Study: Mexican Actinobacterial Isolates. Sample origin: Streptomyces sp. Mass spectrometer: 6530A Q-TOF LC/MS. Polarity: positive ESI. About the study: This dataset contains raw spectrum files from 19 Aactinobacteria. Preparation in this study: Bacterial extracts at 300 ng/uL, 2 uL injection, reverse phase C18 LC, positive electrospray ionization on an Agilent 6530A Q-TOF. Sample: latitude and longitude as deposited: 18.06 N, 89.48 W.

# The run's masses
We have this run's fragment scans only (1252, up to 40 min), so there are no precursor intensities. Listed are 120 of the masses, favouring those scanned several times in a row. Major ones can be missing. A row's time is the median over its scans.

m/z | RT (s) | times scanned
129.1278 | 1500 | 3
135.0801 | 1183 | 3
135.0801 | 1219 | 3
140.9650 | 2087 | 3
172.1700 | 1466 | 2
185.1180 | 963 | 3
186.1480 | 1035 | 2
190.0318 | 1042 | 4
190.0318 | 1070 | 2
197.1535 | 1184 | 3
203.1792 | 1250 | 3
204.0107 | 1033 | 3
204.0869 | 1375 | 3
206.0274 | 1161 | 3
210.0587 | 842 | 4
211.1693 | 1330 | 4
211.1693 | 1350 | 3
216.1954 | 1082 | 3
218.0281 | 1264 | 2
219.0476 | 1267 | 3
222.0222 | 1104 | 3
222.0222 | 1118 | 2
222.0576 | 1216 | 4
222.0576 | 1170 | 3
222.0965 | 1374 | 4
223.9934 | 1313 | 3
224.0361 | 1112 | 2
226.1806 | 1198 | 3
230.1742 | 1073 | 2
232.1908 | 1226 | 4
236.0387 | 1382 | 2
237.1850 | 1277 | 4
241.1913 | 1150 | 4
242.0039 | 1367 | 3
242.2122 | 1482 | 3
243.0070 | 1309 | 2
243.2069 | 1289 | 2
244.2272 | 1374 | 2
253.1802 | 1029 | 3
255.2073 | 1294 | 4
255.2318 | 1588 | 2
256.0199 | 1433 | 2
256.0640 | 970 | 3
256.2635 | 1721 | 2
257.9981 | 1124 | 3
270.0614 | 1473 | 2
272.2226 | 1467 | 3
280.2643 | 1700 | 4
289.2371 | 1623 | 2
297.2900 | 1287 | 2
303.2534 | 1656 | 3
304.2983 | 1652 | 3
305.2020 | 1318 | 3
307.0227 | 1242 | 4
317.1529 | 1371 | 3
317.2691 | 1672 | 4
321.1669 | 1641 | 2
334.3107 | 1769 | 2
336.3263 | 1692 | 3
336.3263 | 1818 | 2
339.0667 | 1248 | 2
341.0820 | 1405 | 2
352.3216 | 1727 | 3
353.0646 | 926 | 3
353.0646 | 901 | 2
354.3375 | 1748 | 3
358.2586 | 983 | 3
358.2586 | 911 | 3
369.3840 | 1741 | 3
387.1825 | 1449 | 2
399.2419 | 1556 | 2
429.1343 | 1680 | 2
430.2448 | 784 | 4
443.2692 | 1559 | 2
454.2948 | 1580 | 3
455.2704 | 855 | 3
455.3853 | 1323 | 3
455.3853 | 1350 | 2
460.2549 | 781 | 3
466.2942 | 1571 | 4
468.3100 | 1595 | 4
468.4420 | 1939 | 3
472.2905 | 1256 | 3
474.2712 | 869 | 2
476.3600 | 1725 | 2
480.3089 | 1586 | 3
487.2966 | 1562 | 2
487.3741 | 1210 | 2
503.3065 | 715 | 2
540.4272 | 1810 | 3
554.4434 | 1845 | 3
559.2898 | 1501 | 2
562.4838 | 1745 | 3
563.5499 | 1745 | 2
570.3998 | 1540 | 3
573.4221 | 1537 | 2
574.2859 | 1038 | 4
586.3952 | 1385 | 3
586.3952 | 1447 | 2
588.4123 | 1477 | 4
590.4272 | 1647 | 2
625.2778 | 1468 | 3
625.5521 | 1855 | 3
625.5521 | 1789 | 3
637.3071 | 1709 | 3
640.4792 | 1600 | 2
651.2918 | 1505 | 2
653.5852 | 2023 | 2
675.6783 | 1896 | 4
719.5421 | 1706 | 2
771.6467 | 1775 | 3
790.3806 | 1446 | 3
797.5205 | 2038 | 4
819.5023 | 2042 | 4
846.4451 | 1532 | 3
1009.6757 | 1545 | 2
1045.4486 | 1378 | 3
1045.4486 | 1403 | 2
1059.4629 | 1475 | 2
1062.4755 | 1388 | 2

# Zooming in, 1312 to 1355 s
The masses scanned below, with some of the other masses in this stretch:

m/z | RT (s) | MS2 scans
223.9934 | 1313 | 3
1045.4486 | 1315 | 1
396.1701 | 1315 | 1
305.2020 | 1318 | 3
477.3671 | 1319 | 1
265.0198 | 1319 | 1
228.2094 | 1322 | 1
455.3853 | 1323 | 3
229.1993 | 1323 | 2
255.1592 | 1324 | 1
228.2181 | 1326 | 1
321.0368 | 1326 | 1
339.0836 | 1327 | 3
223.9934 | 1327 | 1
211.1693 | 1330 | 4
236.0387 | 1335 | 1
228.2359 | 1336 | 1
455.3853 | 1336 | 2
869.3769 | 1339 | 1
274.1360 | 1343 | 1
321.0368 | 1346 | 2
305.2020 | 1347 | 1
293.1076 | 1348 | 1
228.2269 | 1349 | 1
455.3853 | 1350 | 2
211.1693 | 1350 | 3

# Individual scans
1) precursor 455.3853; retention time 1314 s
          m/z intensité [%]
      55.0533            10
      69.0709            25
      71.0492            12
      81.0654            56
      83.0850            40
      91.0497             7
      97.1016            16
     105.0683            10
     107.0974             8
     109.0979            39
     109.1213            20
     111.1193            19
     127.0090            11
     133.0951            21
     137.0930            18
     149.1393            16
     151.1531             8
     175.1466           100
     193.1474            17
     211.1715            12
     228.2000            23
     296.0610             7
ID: Small ions: 149.1393 C5H17N4O+, 133.0951 C5H13N2O2+, 97.1016 C7H13+, 83.0850 C6H11+, 69.0709 C5H9+, 55.0533 C4H7+.

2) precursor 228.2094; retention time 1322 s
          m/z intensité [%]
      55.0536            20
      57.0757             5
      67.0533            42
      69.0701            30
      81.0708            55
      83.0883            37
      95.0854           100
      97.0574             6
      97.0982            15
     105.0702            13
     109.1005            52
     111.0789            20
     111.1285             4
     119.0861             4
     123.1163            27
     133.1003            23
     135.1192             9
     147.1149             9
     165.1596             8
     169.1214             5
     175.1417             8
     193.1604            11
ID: Small ions: 81.0708 C6H9+, 69.0701 C5H9+.

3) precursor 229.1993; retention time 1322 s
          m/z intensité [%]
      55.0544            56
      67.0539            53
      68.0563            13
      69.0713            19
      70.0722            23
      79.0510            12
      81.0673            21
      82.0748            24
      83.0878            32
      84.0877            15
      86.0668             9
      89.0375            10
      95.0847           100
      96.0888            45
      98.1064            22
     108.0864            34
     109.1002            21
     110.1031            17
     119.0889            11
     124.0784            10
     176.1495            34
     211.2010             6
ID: Ion formula C13H26NO2+; adduct and structure open. What was isolated is the M+1 isotope of that ion.

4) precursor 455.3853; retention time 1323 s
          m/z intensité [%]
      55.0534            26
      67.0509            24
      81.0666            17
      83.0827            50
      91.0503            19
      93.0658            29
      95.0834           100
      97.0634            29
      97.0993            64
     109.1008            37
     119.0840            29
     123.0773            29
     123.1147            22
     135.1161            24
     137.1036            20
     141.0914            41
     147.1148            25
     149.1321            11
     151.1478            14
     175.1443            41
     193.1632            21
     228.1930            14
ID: Small ions: 97.0993 C7H13+, 55.0534 C4H7+.

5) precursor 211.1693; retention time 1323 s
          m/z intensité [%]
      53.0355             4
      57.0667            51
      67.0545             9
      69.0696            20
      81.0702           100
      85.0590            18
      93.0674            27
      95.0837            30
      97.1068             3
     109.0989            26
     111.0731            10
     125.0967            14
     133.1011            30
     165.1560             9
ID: Ion formula C13H23O2+; adduct and structure open. (p = 0.90).
Possible structures for C13H22O2 [M+H]+ (probability): CC(O)CC1OCC2=C1C(C)(C)CCC2, p=5%; CC1(O)CCC2C(C)(C)CCC3OC32C1, p=5%; 4,6-dimethyl-2-(6-methylcyclohex-3-en-1-yl)-1,3-dioxane, CC1CC(C)OC(C2CC=CCC2C)O1, p=5%; something else, p=85%
Fragment ions: 67.0545 C5H7+; 69.0696 C5H9+; 81.0702 C6H9+; 95.0837 C7H11+; 125.0967 C8H13O+; 133.1011 C10H13+

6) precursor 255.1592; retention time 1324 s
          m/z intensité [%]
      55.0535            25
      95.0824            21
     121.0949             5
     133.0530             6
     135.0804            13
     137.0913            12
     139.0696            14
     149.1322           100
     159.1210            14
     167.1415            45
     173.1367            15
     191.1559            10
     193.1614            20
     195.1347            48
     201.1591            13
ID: Tentative composition C14H23O4+. (p = 0.64).
Fragment ions: 55.0535 C4H7+; 135.0804 C9H11O+; 149.1322 C11H17+; 167.1415 C11H19O+

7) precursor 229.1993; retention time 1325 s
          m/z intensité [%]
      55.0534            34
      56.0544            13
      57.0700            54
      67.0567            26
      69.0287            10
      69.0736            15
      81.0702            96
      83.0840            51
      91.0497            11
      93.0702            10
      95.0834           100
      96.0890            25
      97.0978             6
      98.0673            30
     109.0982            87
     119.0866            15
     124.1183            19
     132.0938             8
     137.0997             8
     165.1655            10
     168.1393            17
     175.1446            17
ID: Ion formula C13H26NO2+; adduct and structure open. What was isolated is the M+1 isotope of that ion.

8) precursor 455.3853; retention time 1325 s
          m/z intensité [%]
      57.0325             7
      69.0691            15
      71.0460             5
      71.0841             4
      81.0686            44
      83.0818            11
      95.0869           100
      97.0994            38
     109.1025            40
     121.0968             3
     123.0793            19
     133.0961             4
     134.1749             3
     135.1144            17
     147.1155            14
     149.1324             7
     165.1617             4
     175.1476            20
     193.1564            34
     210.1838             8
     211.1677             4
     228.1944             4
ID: Formula candidates: C26H51N2O4+, score 0.61. Top candidate: [M+H]+ of C26H50N2O4. If C26H51N2O4+: fragment formulas: 228.1944 C13H26NO2+, 211.1677 C13H23O2+, 210.1838 C13H24NO+, 175.1476 C13H19+, 165.1617 C12H21+, 149.1324 C11H17+, 147.1155 C11H15+, 135.1144 C5H15N2O2+, 123.0793 C8H11O+, 109.1025 C8H13+, 97.0994 C7H13+, 95.0869 C7H11+, 81.0686 C6H9+, 71.0841 C5H11+, 69.0691 C5H9+, 57.0325 C3H5O+.

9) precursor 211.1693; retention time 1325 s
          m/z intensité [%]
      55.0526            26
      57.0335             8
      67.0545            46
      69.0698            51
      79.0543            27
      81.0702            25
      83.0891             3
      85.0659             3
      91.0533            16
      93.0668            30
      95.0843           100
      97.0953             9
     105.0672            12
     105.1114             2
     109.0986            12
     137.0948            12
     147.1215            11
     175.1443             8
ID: Ion formula C13H23O2+; adduct and structure open. (p = 1.00).
Fragment ions: 55.0526 C4H7+; 57.0335 C3H5O+; 67.0545 C5H7+; 69.0698 C5H9+; 79.0543 C6H7+; 81.0702 C6H9+; 91.0533 C7H7+; 95.0843 C7H11+; 137.0948 C9H13O+

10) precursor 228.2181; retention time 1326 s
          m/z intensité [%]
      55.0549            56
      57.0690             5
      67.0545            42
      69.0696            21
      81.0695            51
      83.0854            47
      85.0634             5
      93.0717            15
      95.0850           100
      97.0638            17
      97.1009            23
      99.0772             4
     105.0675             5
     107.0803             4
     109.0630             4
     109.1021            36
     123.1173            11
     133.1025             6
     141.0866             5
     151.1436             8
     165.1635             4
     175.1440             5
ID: Unknown.

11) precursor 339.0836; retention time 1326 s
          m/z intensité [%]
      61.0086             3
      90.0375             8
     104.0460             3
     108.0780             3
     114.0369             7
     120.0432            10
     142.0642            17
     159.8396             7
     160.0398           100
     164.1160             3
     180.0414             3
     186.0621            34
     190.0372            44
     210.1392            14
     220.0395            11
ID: Ion C15H19N2O3S2+, likely [M+H]+ of C15H18N2O3S2; structure open. (p = 0.93). Class: Carboxylic acids and derivatives. A better scan would help confirm this.
Fragment ions: 90.0375 C3H8NS+; 114.0369 C5H8NS+; 120.0432 C7H6NO+; 142.0642 C10H8N+; 160.0398 C9H6NO2+

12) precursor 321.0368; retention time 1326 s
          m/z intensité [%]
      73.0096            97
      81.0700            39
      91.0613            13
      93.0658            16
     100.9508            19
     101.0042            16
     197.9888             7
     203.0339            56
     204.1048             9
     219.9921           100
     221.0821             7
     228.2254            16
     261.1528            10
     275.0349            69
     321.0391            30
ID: Ion C14H13N2O3S2+, likely [M+H]+ of C14H12N2O3S2; structure open. (p = 0.87). Class: Carboxylic acids and derivatives. A better scan would help confirm this.
Possible structures for C14H12N2O3S2 [M+H]+ (probability): CC1(C(=O)O)CSC(c2csc(-c3ccccc3O)n2)=N1 (in silico), p=12%; something else, p=88%
Fragment ions: 73.0096 C3H5S+; 81.0700 C6H9+; 100.9508 C3HS2+; 101.0042 C4H5OS+; 321.0391 C14H13N2O3S2+ (precursor)

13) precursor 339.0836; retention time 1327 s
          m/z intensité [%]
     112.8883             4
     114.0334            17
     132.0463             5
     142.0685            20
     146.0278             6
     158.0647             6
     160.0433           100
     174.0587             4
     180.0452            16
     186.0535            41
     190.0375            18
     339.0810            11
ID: Ion C15H19N2O3S2+, likely [M+H]+ of C15H18N2O3S2; structure open. (p = 0.95). Class: Carboxylic acids and derivatives.
Fragment ions: 132.0463 C5H10NOS+; 142.0685 C7H12NS+; 146.0278 C5H8NO2S+; 158.0647 C7H12NOS+; 160.0433 C6H10NO2S+; 186.0535 C11H8NO2+; 339.0810 C15H19N2O3S2+ (precursor)

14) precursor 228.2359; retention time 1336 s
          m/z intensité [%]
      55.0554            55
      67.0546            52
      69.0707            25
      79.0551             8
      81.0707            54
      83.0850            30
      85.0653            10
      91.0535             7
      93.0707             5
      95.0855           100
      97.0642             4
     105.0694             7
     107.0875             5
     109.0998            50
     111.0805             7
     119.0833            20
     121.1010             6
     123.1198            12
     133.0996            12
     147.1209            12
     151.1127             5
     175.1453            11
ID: Small ions: 55.0554 C4H7+.

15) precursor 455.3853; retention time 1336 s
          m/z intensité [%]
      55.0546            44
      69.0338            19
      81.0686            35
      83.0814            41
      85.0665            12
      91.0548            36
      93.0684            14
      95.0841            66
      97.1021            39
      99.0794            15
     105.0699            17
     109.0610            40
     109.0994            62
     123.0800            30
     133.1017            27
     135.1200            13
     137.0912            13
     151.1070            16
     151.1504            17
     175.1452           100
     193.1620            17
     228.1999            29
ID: Formula candidates: C26H51N2O4+, score 0.56. Top candidate: [M+H]+ of C26H50N2O4. If C26H51N2O4+: peaks explained: 175.1452 C8H19N2O2+, 151.1070 C5H15N2O3+, 137.0912 C4H13N2O3+, 133.1017 C10H13+, 123.0800 C8H11O+, 109.0994 C8H13+, 109.0610 C2H9N2O3+, 105.0699 C8H9+, 99.0794 C6H11O+, 97.1021 C7H13+, 95.0841 C7H11+, 93.0684 C7H9+, 91.0548 C7H7+, 85.0665 C5H9O+, 81.0686 C6H9+, 69.0338 C4H5O+, 55.0546 C4H7+.

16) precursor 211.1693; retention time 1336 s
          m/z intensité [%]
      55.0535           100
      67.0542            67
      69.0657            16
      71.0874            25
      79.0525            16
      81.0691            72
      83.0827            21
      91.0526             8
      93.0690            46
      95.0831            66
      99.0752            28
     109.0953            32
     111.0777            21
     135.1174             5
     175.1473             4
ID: Ion formula C13H23O2+; adduct and structure open. (p = 1.00).
Fragment ions: 55.0535 C4H7+; 67.0542 C5H7+; 79.0525 C6H7+; 81.0691 C6H9+; 91.0526 C7H7+; 93.0690 C7H9+; 135.1174 C10H15+

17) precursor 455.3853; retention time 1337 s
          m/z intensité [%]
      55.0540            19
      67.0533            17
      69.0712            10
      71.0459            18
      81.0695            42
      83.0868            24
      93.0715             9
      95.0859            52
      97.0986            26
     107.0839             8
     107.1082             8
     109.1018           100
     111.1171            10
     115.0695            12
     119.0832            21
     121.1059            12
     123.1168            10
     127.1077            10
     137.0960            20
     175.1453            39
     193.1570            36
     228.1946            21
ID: Formula candidates: C26H51N2O4+, score 0.57. Top candidate: [M+H]+ of C26H50N2O4. If C26H51N2O4+: fragments: 228.1946 C13H26NO2+, 193.1570 C13H21O+, 175.1453 C8H19N2O2+, 137.0960 C9H13O+, 123.1168 C9H15+, 119.0832 C4H11N2O2+, 111.1171 C8H15+, 109.1018 C8H13+, 107.0839 C8H11+, 95.0859 C7H11+, 93.0715 C7H9+, 83.0868 C6H11+, 81.0695 C6H9+, 69.0712 C5H9+, 67.0533 C5H7+, 55.0540 C4H7+.

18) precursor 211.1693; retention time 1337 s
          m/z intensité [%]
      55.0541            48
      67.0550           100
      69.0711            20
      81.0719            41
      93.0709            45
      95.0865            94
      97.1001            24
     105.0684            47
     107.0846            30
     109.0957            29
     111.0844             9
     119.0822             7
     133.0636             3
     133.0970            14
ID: Ion formula C13H23O2+; adduct and structure open. (p = 1.00).
Fragment ions: 55.0541 C4H7+; 67.0550 C5H7+; 69.0711 C5H9+; 93.0709 C7H9+; 95.0865 C7H11+; 97.1001 C7H13+; 105.0684 C8H9+; 107.0846 C8H11+

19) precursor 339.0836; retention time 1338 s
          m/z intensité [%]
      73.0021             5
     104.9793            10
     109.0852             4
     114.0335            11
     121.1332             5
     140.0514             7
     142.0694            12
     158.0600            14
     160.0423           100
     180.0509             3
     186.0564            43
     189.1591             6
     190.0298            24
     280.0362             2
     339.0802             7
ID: Ion C15H19N2O3S2+, likely [M+H]+ of C15H18N2O3S2; structure open. (p = 0.92). Class: Carboxylic acids and derivatives. A better scan would help confirm this.
Fragment ions: 140.0514 C7H10NS+; 142.0694 C7H12NS+; 158.0600 C10H8NO+; 160.0423 C6H10NO2S+; 190.0298 C10H8NOS+; 339.0802 C15H19N2O3S2+ (precursor)

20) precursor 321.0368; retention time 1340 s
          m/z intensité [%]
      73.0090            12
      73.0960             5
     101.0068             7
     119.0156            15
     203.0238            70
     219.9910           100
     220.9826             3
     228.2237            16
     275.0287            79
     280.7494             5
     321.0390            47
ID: Ion C14H13N2O3S2+, likely [M+H]+ of C14H12N2O3S2; structure open. (p = 0.98). Class: Carboxylic acids and derivatives.
Possible structures for C14H12N2O3S2 [M+H]+ (probability): CC1(C(=O)O)CSC(c2csc(-c3ccccc3O)n2)=N1 (in silico), p=15%; something else, p=85%
Fragment ions: 101.0068 C4H5OS+; 119.0156 C4H7O2S+; 275.0287 C13H11N2OS2+; 321.0390 C14H13N2O3S2+ (precursor)

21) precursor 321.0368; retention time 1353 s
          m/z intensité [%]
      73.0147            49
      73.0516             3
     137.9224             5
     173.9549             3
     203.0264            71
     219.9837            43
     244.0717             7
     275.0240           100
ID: Ion formula C14H13N2O3S2+; adduct and structure open. (p = 1.00). Class: Carboxylic acids and derivatives. May be an in-source fragment.
Fragment ions: 203.0264 C10H7N2OS+

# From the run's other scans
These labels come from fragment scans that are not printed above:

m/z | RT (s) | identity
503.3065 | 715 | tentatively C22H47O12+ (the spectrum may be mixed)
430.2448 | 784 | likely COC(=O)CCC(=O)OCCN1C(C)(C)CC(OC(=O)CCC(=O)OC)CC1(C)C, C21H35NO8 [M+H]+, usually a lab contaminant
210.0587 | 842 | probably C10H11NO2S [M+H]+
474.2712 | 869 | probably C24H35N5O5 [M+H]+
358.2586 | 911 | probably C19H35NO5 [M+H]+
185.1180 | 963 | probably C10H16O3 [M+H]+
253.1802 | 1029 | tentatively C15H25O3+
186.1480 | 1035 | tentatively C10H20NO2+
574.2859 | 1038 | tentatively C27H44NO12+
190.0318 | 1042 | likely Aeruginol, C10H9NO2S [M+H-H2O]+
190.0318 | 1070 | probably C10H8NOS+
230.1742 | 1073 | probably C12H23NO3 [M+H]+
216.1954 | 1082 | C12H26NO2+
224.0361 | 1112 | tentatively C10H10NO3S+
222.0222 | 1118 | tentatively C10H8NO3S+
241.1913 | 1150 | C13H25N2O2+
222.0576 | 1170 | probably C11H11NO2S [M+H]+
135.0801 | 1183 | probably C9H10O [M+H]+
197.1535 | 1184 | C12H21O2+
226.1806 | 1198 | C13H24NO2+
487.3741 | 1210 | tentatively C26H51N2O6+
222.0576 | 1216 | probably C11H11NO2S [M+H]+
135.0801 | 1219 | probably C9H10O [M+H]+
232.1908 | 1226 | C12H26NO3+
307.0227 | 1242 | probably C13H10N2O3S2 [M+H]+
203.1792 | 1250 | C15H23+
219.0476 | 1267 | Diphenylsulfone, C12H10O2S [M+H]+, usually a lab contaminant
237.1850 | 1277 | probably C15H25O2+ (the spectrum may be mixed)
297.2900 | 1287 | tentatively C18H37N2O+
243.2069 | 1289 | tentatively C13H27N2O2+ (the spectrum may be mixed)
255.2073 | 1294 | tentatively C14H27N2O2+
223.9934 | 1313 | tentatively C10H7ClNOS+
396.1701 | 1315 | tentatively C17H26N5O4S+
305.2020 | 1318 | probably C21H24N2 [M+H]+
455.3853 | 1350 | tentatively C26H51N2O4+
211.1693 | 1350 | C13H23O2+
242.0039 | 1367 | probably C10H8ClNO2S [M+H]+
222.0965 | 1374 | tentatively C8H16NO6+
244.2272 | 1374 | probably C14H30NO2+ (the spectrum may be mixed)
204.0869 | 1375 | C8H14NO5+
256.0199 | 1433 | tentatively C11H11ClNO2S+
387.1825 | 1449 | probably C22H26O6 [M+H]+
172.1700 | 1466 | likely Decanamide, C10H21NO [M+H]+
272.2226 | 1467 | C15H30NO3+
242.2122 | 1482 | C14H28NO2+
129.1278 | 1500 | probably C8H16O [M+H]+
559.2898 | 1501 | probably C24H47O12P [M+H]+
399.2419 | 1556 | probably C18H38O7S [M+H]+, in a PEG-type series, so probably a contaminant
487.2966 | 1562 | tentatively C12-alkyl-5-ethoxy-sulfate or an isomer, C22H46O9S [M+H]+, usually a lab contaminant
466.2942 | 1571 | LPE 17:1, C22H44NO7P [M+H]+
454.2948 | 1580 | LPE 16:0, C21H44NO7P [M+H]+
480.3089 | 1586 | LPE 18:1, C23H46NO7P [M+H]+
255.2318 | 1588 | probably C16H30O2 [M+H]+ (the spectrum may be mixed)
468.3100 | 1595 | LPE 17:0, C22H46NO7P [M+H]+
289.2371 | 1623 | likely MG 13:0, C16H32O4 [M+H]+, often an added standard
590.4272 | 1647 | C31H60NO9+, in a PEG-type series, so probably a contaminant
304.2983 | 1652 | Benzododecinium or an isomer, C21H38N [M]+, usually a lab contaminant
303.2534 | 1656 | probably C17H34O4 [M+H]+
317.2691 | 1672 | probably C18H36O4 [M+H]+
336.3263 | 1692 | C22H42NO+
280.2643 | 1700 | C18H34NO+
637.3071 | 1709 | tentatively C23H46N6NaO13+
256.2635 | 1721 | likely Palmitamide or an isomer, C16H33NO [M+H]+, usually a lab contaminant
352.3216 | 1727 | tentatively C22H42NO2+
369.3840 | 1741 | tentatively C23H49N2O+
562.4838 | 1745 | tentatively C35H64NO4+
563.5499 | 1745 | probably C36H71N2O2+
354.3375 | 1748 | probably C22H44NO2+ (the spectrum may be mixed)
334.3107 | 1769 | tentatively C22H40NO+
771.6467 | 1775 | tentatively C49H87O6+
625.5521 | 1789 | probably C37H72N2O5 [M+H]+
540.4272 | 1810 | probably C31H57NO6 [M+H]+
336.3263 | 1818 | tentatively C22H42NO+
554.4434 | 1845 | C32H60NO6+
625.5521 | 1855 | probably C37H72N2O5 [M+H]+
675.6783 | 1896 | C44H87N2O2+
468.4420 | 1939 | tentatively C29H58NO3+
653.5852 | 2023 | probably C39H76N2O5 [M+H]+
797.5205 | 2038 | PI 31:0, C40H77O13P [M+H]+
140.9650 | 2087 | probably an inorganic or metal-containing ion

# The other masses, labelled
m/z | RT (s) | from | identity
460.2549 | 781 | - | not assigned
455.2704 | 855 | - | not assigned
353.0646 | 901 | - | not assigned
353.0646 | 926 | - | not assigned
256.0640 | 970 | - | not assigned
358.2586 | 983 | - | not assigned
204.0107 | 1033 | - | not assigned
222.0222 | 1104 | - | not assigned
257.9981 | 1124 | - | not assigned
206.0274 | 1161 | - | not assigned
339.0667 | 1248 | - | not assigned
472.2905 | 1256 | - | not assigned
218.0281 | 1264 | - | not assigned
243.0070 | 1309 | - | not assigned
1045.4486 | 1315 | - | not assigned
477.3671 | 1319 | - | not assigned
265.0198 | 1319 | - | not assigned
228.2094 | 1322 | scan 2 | not assigned
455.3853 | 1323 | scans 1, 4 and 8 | not assigned
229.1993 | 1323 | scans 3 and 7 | perhaps an isotope peak of C13H26NO2+
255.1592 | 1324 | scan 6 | tentatively C14H23O4+
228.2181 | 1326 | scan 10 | not assigned
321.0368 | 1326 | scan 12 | probably C14H12N2O3S2 [M+H]+
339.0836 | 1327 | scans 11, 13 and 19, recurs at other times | probably C15H18N2O3S2 [M+H]+ (perhaps background, or a peak's tail)
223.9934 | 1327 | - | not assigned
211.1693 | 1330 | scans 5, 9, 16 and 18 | C13H23O2+
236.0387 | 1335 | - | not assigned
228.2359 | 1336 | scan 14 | not assigned
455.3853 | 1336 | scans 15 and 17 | not assigned
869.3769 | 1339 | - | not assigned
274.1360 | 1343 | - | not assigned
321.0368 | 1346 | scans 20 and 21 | probably C14H12N2O3S2 [M+H]+
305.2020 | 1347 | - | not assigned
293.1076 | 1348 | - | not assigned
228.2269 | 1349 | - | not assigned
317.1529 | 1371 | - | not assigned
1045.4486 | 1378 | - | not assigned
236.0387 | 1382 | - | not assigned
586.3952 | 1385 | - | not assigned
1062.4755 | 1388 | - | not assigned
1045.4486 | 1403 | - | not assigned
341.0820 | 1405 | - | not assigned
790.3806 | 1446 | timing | probably [2M+NH4]+ of the molecule that gives 387.1825 (C22H26O6)
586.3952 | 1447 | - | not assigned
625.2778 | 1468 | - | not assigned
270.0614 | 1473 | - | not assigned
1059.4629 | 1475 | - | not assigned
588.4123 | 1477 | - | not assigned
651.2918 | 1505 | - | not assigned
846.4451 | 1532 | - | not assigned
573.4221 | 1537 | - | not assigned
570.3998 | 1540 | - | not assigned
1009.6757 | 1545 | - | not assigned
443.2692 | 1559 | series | likely an ethoxylated polymer, in a series 44.026 Da apart in neutral mass
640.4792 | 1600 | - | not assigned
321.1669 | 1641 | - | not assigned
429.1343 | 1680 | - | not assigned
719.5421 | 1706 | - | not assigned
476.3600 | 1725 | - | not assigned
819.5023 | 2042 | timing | probably [M+Na]+ of the molecule that gives 797.5205 (PI 31:0)

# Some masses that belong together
- At 1449 s, 2 masses probably come from one molecule, C22H26O6: 387.1825 [M+H]+ and 790.3806 [2M+NH4]+.
- At 2038 s, 2 masses probably come from one molecule, PI 31:0 (C40H77O13P): 797.5205 [M+H]+ and 819.5023 [M+Na]+.